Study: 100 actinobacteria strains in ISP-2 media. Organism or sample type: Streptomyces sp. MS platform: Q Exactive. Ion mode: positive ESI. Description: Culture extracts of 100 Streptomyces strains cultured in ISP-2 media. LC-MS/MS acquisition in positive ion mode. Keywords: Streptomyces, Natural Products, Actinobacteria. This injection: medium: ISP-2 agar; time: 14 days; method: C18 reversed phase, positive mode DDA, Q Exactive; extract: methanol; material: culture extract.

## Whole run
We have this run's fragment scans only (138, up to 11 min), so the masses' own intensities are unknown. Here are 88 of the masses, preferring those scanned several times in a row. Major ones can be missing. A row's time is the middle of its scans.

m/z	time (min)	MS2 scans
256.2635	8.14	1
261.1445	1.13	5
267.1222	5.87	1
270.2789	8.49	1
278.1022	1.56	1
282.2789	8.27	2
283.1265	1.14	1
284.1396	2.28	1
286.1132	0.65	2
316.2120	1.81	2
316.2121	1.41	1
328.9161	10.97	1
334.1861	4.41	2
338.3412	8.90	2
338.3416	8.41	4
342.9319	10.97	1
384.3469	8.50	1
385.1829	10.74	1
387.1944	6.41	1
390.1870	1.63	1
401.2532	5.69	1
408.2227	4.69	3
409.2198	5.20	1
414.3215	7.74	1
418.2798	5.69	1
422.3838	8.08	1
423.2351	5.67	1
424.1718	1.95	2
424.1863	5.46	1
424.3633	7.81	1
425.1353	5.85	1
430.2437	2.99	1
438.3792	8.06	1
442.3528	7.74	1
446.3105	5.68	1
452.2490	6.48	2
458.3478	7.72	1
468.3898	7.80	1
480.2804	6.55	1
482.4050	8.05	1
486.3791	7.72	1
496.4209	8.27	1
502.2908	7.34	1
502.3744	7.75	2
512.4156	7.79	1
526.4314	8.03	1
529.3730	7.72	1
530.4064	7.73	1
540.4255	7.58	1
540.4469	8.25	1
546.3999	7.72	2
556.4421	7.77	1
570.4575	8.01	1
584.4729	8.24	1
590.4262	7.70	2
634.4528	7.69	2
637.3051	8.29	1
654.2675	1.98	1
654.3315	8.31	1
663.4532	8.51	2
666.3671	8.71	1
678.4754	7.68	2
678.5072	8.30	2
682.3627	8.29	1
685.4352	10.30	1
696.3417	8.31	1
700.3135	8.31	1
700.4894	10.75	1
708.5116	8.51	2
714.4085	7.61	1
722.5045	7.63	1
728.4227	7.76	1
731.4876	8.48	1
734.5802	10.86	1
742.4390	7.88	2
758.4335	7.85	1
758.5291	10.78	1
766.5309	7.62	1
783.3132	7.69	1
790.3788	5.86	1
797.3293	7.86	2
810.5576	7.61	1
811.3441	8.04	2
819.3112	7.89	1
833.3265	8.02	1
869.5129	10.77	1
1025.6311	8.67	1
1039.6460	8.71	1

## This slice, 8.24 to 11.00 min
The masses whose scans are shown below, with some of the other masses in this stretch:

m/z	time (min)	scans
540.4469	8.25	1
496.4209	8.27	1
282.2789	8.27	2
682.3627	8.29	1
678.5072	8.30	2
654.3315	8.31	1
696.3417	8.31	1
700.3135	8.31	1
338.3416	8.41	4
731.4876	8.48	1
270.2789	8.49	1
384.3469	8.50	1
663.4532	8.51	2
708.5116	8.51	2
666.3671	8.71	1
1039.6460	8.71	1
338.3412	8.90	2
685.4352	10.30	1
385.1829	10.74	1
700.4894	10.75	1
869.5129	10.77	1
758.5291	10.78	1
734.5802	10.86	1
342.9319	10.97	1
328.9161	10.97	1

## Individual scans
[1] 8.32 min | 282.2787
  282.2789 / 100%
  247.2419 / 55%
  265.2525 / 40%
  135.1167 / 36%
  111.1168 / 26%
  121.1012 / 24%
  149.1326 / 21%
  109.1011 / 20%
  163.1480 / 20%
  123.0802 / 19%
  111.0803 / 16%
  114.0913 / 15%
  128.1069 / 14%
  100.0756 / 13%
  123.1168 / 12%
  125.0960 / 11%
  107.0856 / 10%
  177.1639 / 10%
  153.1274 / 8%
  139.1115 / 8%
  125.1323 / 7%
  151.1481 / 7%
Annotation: A weak lead: FA 18:1 amide, C18H35NO, [M+H]+. Estimated probability 0.52.
Assigned peaks:
m/z 282.2789 C18H36NO+ precursor
m/z 265.2525 C18H33O+ loss of NH3
m/z 247.2419 C18H31+ loss of H2O + NH3
m/z 153.1274 C10H17O+
m/z 151.1481 C11H19+
m/z 149.1326 C11H17+
m/z 139.1115 C9H15O+
m/z 135.1167 C10H15+
m/z 128.1069 C7H14NO+
m/z 125.1323 C9H17+
m/z 125.0960 C8H13O+
m/z 123.1168 C9H15+
m/z 121.1012 C9H13+
m/z 114.0913 C6H12NO+
m/z 111.1168 C8H15+
m/z 111.0803 C7H11O+
m/z 109.1011 C8H13+
m/z 107.0856 C8H11+
m/z 100.0756 C5H10NO+

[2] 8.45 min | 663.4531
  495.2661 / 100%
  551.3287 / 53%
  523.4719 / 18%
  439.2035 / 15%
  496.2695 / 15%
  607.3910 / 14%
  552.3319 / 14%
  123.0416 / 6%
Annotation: Likely Tris(2,4-di-tert-butylphenyl)phosphate, CC(C)(C)c1ccc(OP(=O)(Oc2ccc(C(C)(C)C)cc2C(C)(C)C)Oc2ccc(C(C)(C)C)cc2C(C)(C)C)c(C(C)(C)C)c1 (C42H63O4P, [M+H]+). Estimated probability 0.81. Likely class: Organic phosphoric acids and derivatives.
Assigned peaks:
m/z 607.3910 C38H56O4P+ loss of C4H8
m/z 551.3287 C34H48O4P+
m/z 495.2661 C30H40O4P+
m/z 439.2035 C26H32O4P+
Possible structures for C42H63O4P [M+H]+ (probability):
Tris(2,4-di-tert-butylphenyl)phosphate, CC(C)(C)c1ccc(OP(=O)(Oc2ccc(C(C)(C)C)cc2C(C)(C)C)Oc2ccc(C(C)(C)C)cc2C(C)(C)C)c(C(C)(C)C)c1 0.81
none of these 0.19

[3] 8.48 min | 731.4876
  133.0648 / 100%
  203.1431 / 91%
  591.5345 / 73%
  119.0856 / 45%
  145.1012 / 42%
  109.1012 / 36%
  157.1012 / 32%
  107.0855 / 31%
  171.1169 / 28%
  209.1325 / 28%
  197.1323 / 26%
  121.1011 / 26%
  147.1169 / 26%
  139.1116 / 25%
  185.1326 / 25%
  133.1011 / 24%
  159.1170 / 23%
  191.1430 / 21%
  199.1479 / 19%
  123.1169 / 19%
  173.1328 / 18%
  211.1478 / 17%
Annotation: By mass alone: 173.1328 C13H17+, 171.1169 C13H15+, 159.1170 C12H15+, 157.1012 C12H13+, 147.1169 C11H15+, 145.1012 C11H13+, 133.1011 C10H13+, 123.1169 C9H15+, 121.1011 C9H13+, 119.0856 C9H11+, 109.1012 C8H13+, 107.0855 C8H11+. Ranked ion formulas (unconfirmed): C39H72O10P+ 0.19.

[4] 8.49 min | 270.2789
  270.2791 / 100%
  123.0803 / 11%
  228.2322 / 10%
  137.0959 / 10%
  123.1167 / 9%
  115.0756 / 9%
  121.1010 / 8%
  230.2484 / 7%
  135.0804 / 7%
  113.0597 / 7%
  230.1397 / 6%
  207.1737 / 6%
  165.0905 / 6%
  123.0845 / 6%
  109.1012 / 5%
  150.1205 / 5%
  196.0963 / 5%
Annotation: Likely formula C17H35NO ([M+H]+, ion C17H36NO+).

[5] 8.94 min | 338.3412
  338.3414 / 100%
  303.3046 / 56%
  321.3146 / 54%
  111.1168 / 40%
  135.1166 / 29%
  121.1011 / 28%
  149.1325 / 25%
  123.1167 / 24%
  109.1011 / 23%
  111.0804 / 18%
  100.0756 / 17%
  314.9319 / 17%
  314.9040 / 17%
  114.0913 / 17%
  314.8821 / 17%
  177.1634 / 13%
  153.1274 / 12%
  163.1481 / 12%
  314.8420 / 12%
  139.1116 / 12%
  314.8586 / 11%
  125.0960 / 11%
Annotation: A weak lead: FA 22:1 amide, C22H43NO, [M+H]+. Estimated probability 0.57.
Assigned peaks:
m/z 338.3414 C22H44NO+ precursor
m/z 321.3146 C22H41O+ loss of NH3
m/z 303.3046 C22H39+ loss of H2O + NH3
m/z 177.1634 C13H21+
m/z 163.1481 C12H19+
m/z 153.1274 C10H17O+
m/z 149.1325 C11H17+
m/z 139.1116 C9H15O+
m/z 135.1166 C10H15+
m/z 125.0960 C8H13O+
m/z 123.1167 C9H15+
m/z 121.1011 C9H13+
m/z 114.0913 C6H12NO+
m/z 111.1168 C8H15+
m/z 111.0804 C7H11O+
m/z 109.1011 C8H13+
m/z 100.0756 C5H10NO+

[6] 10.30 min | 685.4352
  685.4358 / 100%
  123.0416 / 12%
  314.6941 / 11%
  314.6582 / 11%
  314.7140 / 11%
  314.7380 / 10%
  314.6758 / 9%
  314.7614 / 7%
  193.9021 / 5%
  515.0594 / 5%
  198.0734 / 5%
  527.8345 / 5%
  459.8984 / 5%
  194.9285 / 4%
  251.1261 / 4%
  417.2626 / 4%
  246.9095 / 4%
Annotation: Best ion formula, uncertain: C42H63NaO4P+. Another ion of the same compound would help confirm this.

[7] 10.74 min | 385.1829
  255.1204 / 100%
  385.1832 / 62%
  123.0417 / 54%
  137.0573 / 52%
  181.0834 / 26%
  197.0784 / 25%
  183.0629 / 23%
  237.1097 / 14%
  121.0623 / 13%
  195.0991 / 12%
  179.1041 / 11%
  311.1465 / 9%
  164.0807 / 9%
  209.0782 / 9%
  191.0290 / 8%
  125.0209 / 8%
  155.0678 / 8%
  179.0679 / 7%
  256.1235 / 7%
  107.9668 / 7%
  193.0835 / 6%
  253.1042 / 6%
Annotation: Best ion formula, uncertain: C17H30NaO8+. Estimated probability 0.60.
Assigned peaks:
m/z 385.1832 C17H30NaO8+ precursor
m/z 311.1465 C14H24NaO6+ loss of C3H6O2
m/z 255.1204 C11H20NaO5+
m/z 253.1042 C11H18NaO5+
m/z 237.1097 C11H18NaO4+
m/z 209.0782 C9H14NaO4+
m/z 197.0784 C8H14NaO4+
m/z 195.0991 C9H16NaO3+
m/z 193.0835 C9H14NaO3+
m/z 183.0629 C7H12NaO4+
m/z 181.0834 C8H14NaO3+
m/z 179.1041 C9H16NaO2+
m/z 179.0679 C8H12NaO3+
m/z 155.0678 C6H12NaO3+
m/z 137.0573 C6H10NaO2+
m/z 125.0209 C4H6NaO3+
m/z 123.0417 C5H8NaO2+
m/z 121.0623 C6H10NaO+

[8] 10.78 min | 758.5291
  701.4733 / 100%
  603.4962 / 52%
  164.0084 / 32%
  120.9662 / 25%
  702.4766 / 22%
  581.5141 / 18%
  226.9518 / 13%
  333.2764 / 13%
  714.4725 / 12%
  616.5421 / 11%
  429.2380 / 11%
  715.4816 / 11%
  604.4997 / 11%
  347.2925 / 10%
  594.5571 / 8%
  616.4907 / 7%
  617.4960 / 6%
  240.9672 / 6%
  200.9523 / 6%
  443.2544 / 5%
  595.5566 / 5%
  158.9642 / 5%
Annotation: A weak lead: PE 34:0;O, C39H78NO9P, [M+Na]+. Estimated probability 0.59.
Assigned peaks:
m/z 701.4733 C36H71NaO9P+ loss of C3H7N
m/z 616.5421 C36H75NO4P+
m/z 443.2544 C21H41NaO6P+
m/z 429.2380 C20H39NaO6P+
m/z 347.2925 C21H40NaO2+
m/z 333.2764 C20H38NaO2+
m/z 164.0084 C2H8NNaO4P+

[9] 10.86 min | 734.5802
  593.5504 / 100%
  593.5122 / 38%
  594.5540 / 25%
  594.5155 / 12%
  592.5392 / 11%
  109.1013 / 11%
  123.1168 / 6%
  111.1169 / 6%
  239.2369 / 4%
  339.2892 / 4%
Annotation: By mass alone: 123.1168 C9H15+, 111.1169 C8H15+, 109.1013 C8H13+. Ranked ion formulas (unconfirmed): C39H81N3O7P+ 0.16.

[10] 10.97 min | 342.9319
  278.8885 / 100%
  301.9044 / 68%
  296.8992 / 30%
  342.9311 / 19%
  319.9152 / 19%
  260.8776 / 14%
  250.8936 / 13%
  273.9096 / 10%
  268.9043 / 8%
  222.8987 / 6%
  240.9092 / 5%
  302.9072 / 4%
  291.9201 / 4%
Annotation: Likely inorganic or metal-containing ion. Estimated probability 0.80.

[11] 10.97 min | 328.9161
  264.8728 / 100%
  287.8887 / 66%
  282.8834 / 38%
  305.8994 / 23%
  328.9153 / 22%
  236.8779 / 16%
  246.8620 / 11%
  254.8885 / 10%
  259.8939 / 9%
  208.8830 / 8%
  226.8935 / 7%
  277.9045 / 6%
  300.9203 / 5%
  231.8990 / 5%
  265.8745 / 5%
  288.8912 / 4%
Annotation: Likely inorganic or metal-containing ion. Estimated probability 0.80.

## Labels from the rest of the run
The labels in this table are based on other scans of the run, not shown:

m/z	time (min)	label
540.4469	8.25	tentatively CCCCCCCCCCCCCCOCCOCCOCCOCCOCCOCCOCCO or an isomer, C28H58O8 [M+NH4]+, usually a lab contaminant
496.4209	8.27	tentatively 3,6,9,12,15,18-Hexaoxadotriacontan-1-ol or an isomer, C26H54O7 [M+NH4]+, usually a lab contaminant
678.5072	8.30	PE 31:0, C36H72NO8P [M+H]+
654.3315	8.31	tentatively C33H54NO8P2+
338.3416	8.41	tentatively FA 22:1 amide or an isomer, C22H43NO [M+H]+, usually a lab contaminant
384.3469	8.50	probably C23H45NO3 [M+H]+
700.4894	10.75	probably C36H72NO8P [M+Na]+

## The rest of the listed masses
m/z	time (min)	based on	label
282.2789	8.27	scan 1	tentatively FA 18:1 amide, C18H35NO [M+H]+, usually a lab contaminant
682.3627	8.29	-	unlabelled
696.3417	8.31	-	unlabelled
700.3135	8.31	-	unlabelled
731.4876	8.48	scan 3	unlabelled
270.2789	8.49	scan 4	probably C17H35NO [M+H]+
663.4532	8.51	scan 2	likely Tris(2,4-di-tert-butylphenyl)phosphate, C42H63O4P [M+H]+, usually a lab contaminant
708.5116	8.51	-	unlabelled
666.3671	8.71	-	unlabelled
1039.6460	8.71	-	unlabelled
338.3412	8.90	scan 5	tentatively FA 22:1 amide, C22H43NO [M+H]+, usually a lab contaminant
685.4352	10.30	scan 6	tentatively C42H63NaO4P+
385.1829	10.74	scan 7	tentatively C17H30NaO8+
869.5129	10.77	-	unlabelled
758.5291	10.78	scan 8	tentatively PE 34:0;O, C39H78NO9P [M+Na]+
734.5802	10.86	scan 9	unlabelled
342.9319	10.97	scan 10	probably an inorganic or metal-containing ion
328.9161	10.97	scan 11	probably an inorganic or metal-containing ion